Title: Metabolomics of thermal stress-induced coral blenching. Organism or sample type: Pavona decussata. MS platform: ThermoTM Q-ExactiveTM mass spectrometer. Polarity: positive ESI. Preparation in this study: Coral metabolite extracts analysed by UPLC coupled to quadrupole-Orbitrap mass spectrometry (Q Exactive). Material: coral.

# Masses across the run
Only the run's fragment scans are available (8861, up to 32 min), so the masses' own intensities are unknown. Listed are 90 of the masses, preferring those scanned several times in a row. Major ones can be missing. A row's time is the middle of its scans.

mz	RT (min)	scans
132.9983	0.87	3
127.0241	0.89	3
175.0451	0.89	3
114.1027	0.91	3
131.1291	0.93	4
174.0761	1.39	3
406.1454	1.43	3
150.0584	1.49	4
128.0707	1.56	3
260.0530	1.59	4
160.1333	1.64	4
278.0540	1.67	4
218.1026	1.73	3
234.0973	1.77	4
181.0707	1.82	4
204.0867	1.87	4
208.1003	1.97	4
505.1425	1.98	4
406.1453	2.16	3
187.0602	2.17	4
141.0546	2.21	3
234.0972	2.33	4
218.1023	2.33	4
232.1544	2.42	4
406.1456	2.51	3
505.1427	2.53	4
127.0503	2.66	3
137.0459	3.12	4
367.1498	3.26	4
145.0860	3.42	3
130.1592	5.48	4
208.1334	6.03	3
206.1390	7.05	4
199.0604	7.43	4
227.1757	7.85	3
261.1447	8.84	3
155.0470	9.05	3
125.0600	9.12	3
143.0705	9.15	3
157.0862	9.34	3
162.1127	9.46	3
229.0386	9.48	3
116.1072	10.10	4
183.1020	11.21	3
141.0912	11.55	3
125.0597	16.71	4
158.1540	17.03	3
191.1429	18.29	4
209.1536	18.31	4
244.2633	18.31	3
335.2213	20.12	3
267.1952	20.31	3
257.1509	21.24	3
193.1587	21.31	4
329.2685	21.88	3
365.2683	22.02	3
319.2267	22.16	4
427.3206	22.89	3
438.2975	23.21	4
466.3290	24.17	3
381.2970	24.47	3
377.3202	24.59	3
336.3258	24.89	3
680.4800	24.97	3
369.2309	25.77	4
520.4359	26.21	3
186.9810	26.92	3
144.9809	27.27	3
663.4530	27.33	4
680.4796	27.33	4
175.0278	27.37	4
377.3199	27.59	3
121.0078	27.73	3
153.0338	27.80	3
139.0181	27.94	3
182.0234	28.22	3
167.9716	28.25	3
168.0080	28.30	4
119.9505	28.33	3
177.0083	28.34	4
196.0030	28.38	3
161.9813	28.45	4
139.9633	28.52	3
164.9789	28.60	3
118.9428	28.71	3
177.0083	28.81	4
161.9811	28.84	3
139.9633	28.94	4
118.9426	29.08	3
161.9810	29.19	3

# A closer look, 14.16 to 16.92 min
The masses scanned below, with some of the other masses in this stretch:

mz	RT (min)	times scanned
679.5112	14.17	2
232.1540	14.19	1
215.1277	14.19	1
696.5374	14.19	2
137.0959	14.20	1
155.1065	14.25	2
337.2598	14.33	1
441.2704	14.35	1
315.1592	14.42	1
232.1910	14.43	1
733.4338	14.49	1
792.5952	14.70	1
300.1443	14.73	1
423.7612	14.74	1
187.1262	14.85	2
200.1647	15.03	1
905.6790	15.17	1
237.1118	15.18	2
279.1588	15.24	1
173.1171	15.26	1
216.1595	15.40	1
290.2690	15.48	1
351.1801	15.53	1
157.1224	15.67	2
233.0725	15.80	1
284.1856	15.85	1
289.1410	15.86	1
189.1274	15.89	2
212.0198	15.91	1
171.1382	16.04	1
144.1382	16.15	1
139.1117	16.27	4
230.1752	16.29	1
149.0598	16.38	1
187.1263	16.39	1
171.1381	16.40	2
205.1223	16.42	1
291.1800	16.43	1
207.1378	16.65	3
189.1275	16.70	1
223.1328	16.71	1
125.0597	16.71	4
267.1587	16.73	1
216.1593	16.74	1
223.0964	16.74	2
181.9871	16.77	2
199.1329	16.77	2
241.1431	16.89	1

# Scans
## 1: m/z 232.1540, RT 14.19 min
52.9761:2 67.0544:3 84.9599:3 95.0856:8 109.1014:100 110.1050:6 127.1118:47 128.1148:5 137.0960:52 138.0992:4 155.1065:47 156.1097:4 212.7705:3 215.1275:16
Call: The ion is C11H22NO4+.
Peak assignments:
- 95.0856 C7H11+
- 109.1014 C8H13+
- 127.1118 C8H15O+
- 137.0960 C9H13O+
- 155.1065 C9H15O2+
- 215.1275 C11H19O4+

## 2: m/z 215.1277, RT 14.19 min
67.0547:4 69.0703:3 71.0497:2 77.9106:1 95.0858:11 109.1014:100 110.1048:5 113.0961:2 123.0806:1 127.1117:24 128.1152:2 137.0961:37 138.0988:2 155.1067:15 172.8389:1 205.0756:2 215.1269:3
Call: The ion is C11H19O4+.
Peak assignments:
- 67.0547 C5H7+
- 95.0858 C7H11+
- 109.1014 C8H13+
- 127.1117 C8H15O+
- 137.0961 C9H13O+
- 155.1067 C9H15O2+
- 215.1269 C11H19O4+ precursor

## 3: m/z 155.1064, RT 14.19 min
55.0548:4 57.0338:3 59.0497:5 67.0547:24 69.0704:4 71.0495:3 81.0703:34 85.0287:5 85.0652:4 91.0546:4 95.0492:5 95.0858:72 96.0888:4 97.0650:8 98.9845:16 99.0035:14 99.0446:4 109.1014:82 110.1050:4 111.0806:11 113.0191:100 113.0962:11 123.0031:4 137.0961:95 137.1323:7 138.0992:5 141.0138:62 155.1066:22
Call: Likely formula C9H14O2 ([M+H]+, ion C9H15O2+).
Peak assignments:
- 55.0548 C4H7+
- 59.0497 C3H7O+
- 67.0547 C5H7+
- 81.0703 C6H9+
- 85.0287 C4H5O2+
- 85.0652 C5H9O+
- 95.0492 C6H7O+
- 95.0858 C7H11+
- 97.0650 C6H9O+
- 99.0446 C5H7O2+
- 109.1014 C8H13+
- 111.0806 C7H11O+
- 113.0962 C7H13O+
- 137.0961 C9H13O+
- 155.1066 C9H15O2+ precursor

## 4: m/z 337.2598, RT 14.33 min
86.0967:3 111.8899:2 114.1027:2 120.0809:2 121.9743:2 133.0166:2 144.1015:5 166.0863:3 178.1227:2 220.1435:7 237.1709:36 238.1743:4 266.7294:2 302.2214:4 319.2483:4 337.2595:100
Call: Best ion formula, uncertain: C18H33N4O2+.
Peak assignments:
- 86.0967 C5H12N+
- 114.1027 C5H12N3+
- 120.0809 C8H10N+
- 144.1015 C7H14NO2+
- 166.0863 C9H12NO2+
- 178.1227 C11H16NO+
- 237.1709 C12H21N4O+
- 337.2595 C18H33N4O2+ precursor

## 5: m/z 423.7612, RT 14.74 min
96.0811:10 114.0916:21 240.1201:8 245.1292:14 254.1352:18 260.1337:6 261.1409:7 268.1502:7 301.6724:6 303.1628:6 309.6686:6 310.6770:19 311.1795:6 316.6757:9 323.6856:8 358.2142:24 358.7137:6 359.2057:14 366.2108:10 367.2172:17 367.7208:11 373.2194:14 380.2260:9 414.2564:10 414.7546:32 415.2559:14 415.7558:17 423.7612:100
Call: Low-mass fragments fit 114.0916 C6H12NO+, 96.0811 C6H10N+. No formula scored well. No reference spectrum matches.

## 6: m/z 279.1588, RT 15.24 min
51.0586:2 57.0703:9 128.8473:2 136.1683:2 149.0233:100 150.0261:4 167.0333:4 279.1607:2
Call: Likely formula C16H22O4 ([M+H]+, ion C16H23O4+). Likely class: Benzene and substituted derivatives.
Peak assignments:
- 57.0703 C4H9+
- 149.0233 C8H5O3+
- 167.0333 C8H7O4+
- 279.1607 C16H23O4+ precursor

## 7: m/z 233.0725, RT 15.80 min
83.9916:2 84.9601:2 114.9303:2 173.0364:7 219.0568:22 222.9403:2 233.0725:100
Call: Tentative formulas, best first: C13H14O2P+, score 0.36. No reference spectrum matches.

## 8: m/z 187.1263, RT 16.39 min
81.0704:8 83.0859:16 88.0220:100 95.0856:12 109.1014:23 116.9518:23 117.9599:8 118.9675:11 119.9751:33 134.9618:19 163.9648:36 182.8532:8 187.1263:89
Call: Best ion formula, uncertain: C9H19N2S+.
Ranked candidates for C9H18N2S [M+H]+:
- 3-cyclohexyl-1,1-dimethylthiourea, CN(C)C(=S)NC1CCCCC1: 0.33
- not listed: 0.67
Peak assignments:
- 81.0704 C6H9+
- 83.0859 C6H11+
- 88.0220 C3H6NS+
- 95.0856 C7H11+
- 109.1014 C8H13+
- 187.1263 C9H19N2S+ precursor

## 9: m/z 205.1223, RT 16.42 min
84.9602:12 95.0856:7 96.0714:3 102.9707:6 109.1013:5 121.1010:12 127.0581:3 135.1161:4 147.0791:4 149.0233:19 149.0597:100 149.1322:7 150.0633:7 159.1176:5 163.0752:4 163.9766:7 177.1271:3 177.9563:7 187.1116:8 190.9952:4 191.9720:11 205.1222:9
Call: The ion is C13H17O2+.
Peak assignments:
- 95.0856 C7H11+
- 109.1013 C8H13+
- 121.1010 C9H13+
- 135.1161 C10H15+
- 149.0597 C9H9O2+
- 149.1322 C11H17+
- 159.1176 C12H15+
- 187.1116 C13H15O+
- 205.1222 C13H17O2+ precursor

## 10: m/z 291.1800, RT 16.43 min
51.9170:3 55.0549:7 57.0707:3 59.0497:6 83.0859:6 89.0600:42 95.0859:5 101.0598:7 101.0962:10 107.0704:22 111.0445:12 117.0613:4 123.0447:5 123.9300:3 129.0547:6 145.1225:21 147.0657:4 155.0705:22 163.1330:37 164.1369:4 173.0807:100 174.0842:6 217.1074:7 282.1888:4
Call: Likely formula C14H26O6 ([M+H]+, ion C14H27O6+).
Ranked candidates for C14H26O6 [M+H]+:
- 6-[2-(2-butoxyethoxy)ethoxy]-6-oxohexanoic acid, CCCCOCCOCCOC(=O)CCCCC(=O)O: 0.46
- not listed: 0.54
Peak assignments:
- 55.0549 C4H7+
- 59.0497 C3H7O+
- 83.0859 C6H11+
- 89.0600 C4H9O2+
- 95.0859 C7H11+
- 101.0598 C5H9O2+
- 101.0962 C6H13O+
- 107.0704 C4H11O3+
- 111.0445 C6H7O2+
- 123.0447 C7H7O2+
- 129.0547 C6H9O3+
- 145.1225 C8H17O2+
- 155.0705 C8H11O3+
- 163.1330 C8H19O3+
- 173.0807 C8H13O4+
- 217.1074 C10H17O5+

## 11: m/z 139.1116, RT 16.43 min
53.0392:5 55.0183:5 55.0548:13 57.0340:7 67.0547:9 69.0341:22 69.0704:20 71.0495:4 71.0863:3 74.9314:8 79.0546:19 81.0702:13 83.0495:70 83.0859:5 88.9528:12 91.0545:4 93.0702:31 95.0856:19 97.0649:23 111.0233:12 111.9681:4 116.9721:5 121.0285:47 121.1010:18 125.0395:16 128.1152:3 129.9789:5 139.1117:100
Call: The ion is C9H15O+.
Peak assignments:
- 53.0392 C4H5+
- 55.0183 C3H3O+
- 55.0548 C4H7+
- 57.0340 C3H5O+
- 67.0547 C5H7+
- 69.0341 C4H5O+
- 69.0704 C5H9+
- 71.0495 C4H7O+
- 71.0863 C5H11+
- 79.0546 C6H7+
- 81.0702 C6H9+
- 83.0495 C5H7O+
- 83.0859 C6H11+
- 91.0545 C7H7+
- 93.0702 C7H9+
- 95.0856 C7H11+
- 97.0649 C6H9O+
- 121.1010 C9H13+
- 139.1117 C9H15O+ precursor

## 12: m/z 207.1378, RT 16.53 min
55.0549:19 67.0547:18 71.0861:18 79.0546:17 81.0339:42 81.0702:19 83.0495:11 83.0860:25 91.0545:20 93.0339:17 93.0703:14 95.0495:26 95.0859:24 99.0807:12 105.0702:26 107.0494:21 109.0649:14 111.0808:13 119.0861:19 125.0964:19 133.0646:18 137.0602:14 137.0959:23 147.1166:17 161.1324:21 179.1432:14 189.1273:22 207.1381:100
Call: The ion is C13H19O2+.
Peak assignments:
- 55.0549 C4H7+
- 67.0547 C5H7+
- 71.0861 C5H11+
- 79.0546 C6H7+
- 81.0339 C5H5O+
- 81.0702 C6H9+
- 83.0495 C5H7O+
- 83.0860 C6H11+
- 91.0545 C7H7+
- 93.0339 C6H5O+
- 93.0703 C7H9+
- 95.0495 C6H7O+
- 95.0859 C7H11+
- 99.0807 C6H11O+
- 105.0702 C8H9+
- 107.0494 C7H7O+
- 109.0649 C7H9O+
- 111.0808 C7H11O+
- 119.0861 C9H11+
- 125.0964 C8H13O+
- 133.0646 C9H9O+
- 137.0602 C8H9O2+
- 137.0959 C9H13O+
- 147.1166 C11H15+
- 161.1324 C12H17+
- 179.1432 C12H19O+
- 189.1273 C13H17O+
- 207.1381 C13H19O2+ precursor

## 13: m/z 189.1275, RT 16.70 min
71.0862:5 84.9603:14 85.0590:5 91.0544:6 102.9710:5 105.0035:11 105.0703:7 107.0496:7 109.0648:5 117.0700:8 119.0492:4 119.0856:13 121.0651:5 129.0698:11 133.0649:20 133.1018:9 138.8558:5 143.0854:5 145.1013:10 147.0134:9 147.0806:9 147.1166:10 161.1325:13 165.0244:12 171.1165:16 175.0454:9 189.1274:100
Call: The ion is C13H17O+.
Peak assignments:
- 71.0862 C5H11+
- 91.0544 C7H7+
- 105.0703 C8H9+
- 107.0496 C7H7O+
- 109.0648 C7H9O+
- 117.0700 C9H9+
- 119.0492 C8H7O+
- 119.0856 C9H11+
- 121.0651 C8H9O+
- 129.0698 C10H9+
- 133.0649 C9H9O+
- 133.1018 C10H13+
- 143.0854 C11H11+
- 145.1013 C11H13+
- 147.0806 C10H11O+
- 147.1166 C11H15+
- 161.1325 C12H17+
- 171.1165 C13H15+
- 189.1274 C13H17O+ precursor

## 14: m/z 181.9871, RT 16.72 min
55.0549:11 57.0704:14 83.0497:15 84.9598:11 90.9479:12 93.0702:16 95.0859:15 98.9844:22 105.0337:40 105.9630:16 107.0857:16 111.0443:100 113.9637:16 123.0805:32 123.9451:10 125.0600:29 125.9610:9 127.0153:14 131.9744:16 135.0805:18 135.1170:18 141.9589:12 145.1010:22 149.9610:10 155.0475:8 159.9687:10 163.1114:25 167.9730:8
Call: Reads as iron adduct ion (FeC3H10O5+). This scan alone may not settle the call.

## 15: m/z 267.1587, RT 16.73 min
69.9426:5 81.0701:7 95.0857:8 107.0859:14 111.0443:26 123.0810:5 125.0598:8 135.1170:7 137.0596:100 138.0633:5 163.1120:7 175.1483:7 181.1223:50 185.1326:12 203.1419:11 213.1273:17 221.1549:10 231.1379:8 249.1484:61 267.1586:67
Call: The ion is C15H23O4+.
Peak assignments:
- 81.0701 C6H9+
- 95.0857 C7H11+
- 107.0859 C8H11+
- 111.0443 C6H7O2+
- 123.0810 C8H11O+
- 125.0598 C7H9O2+
- 135.1170 C10H15+
- 137.0596 C8H9O2+
- 163.1120 C11H15O+
- 175.1483 C13H19+
- 181.1223 C11H17O2+
- 185.1326 C14H17+
- 213.1273 C15H17O+
- 221.1549 C14H21O2+
- 231.1379 C15H19O2+
- 249.1484 C15H21O3+
- 267.1586 C15H23O4+ precursor

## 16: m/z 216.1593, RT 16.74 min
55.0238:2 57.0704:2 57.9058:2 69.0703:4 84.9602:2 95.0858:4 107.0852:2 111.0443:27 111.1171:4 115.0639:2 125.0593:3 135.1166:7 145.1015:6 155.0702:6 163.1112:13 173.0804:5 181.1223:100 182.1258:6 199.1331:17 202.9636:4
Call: Likely formula C11H18O3 ([M+NH4]+, ion C11H22NO3+).
Peak assignments:
- 111.0443 C6H7O2+
- 111.1171 C8H15+
- 135.1166 C10H15+
- 145.1015 C11H13+
- 163.1112 C11H15O+
- 181.1223 C11H17O2+
- 199.1331 C11H19O3+

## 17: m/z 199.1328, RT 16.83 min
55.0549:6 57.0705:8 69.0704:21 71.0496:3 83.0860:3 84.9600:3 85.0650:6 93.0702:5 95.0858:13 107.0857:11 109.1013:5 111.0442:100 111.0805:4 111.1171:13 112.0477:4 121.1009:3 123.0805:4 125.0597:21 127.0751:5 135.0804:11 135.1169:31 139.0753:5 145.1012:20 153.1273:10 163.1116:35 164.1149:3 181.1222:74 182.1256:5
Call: Elutes with scan 16, and the two masses fit one molecule, C11H18O3, as [M+NH4]+ there and [M+H]+ here. That would make the ion C11H19O3+.
Peak assignments:
- 55.0549 C4H7+
- 57.0705 C4H9+
- 69.0704 C5H9+
- 85.0650 C5H9O+
- 93.0702 C7H9+
- 95.0858 C7H11+
- 107.0857 C8H11+
- 109.1013 C8H13+
- 111.0442 C6H7O2+
- 111.1171 C8H15+
- 125.0597 C7H9O2+
- 127.0751 C7H11O2+
- 135.0804 C9H11O+
- 135.1169 C10H15+
- 139.0753 C8H11O2+
- 145.1012 C11H13+
- 153.1273 C10H17O+
- 163.1116 C11H15O+
- 181.1222 C11H17O2+

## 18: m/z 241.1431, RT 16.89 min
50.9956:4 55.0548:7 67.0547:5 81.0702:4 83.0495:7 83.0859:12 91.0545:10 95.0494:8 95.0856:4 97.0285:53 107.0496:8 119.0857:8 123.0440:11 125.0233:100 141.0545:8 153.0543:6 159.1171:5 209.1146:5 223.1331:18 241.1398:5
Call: Likely formula C13H20O4 ([M+H]+, ion C13H21O4+).
Peak assignments:
- 55.0548 C4H7+
- 67.0547 C5H7+
- 83.0495 C5H7O+
- 83.0859 C6H11+
- 91.0545 C7H7+
- 95.0494 C6H7O+
- 95.0856 C7H11+
- 97.0285 C5H5O2+
- 107.0496 C7H7O+
- 119.0857 C9H11+
- 123.0440 C7H7O2+
- 125.0233 C6H5O3+
- 141.0545 C7H9O3+
- 153.0543 C8H9O3+
- 159.1171 C12H15+
- 223.1331 C13H19O3+

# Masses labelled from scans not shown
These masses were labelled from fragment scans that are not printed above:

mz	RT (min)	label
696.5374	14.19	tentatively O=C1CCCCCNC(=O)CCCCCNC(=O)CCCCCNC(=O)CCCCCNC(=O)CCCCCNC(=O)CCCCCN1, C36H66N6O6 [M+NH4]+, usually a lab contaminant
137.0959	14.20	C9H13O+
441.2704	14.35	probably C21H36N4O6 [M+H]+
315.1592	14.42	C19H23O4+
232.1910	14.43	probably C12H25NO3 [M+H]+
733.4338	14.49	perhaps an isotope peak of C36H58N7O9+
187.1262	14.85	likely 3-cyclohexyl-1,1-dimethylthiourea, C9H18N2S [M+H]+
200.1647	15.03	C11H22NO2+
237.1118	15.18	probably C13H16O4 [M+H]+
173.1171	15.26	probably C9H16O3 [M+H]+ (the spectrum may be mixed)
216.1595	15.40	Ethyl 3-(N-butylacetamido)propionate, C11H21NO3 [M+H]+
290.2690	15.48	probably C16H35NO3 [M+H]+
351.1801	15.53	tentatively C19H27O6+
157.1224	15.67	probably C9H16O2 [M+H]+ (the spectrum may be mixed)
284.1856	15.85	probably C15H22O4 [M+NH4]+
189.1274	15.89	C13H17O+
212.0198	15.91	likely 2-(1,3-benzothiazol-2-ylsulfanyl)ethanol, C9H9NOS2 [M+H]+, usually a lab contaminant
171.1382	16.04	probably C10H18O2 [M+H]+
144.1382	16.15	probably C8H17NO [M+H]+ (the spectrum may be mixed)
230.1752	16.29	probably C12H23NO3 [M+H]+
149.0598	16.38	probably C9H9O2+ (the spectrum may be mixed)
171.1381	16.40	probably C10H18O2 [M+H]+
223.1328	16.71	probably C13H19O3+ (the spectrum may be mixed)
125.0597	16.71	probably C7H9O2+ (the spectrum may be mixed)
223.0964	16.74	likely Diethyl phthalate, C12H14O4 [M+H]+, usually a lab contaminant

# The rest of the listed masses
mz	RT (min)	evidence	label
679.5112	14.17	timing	probably [M+H]+ of the molecule that gives 696.5374 (C36H66N6O6), usually a lab contaminant
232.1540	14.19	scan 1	C11H22NO4+
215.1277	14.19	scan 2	C11H19O4+
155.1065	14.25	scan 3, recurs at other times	probably C9H14O2 [M+H]+ (perhaps background, or a peak's tail)
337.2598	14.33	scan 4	tentatively C18H33N4O2+
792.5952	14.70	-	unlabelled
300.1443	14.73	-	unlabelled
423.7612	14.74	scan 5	unlabelled
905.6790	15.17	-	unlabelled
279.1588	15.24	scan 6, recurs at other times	probably C16H22O4 [M+H]+ (perhaps background, or a peak's tail)
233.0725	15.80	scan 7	unlabelled
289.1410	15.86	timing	probably [M+Na]+ of the molecule that gives 284.1856 (C15H22O4)
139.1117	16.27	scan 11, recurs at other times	C9H15O+ (perhaps background, or a peak's tail)
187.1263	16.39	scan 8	tentatively C9H19N2S+
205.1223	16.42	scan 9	C13H17O2+
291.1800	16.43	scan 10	probably C14H26O6 [M+H]+
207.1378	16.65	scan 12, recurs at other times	C13H19O2+ (perhaps background, or a peak's tail)
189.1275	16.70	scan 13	C13H17O+
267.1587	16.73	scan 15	C15H23O4+
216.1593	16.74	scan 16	probably C11H18O3 [M+NH4]+
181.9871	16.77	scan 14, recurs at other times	probably an iron adduct ion (perhaps background, or a peak's tail)
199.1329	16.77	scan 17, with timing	probably [M+H]+ of the molecule that gives 216.1593 (C11H18O3)
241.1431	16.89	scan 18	probably C13H20O4 [M+H]+

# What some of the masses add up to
- At 14.19 min, 2 masses probably come from one molecule, tentatively O=C1CCCCCNC(=O)CCCCCNC(=O)CCCCCNC(=O)CCCCCNC(=O)CCCCCNC(=O)CCCCCN1 (C36H66N6O6), usually a lab contaminant: 696.5374 [M+NH4]+ and 679.5112 [M+H]+.
- At 15.85 min, 2 masses probably come from one molecule, C15H22O4: 284.1856 [M+NH4]+ and 289.1410 [M+Na]+.
- At 16.74 min, 2 masses probably come from one molecule, C11H18O3: 216.1593 [M+NH4]+ and 199.1329 [M+H]+.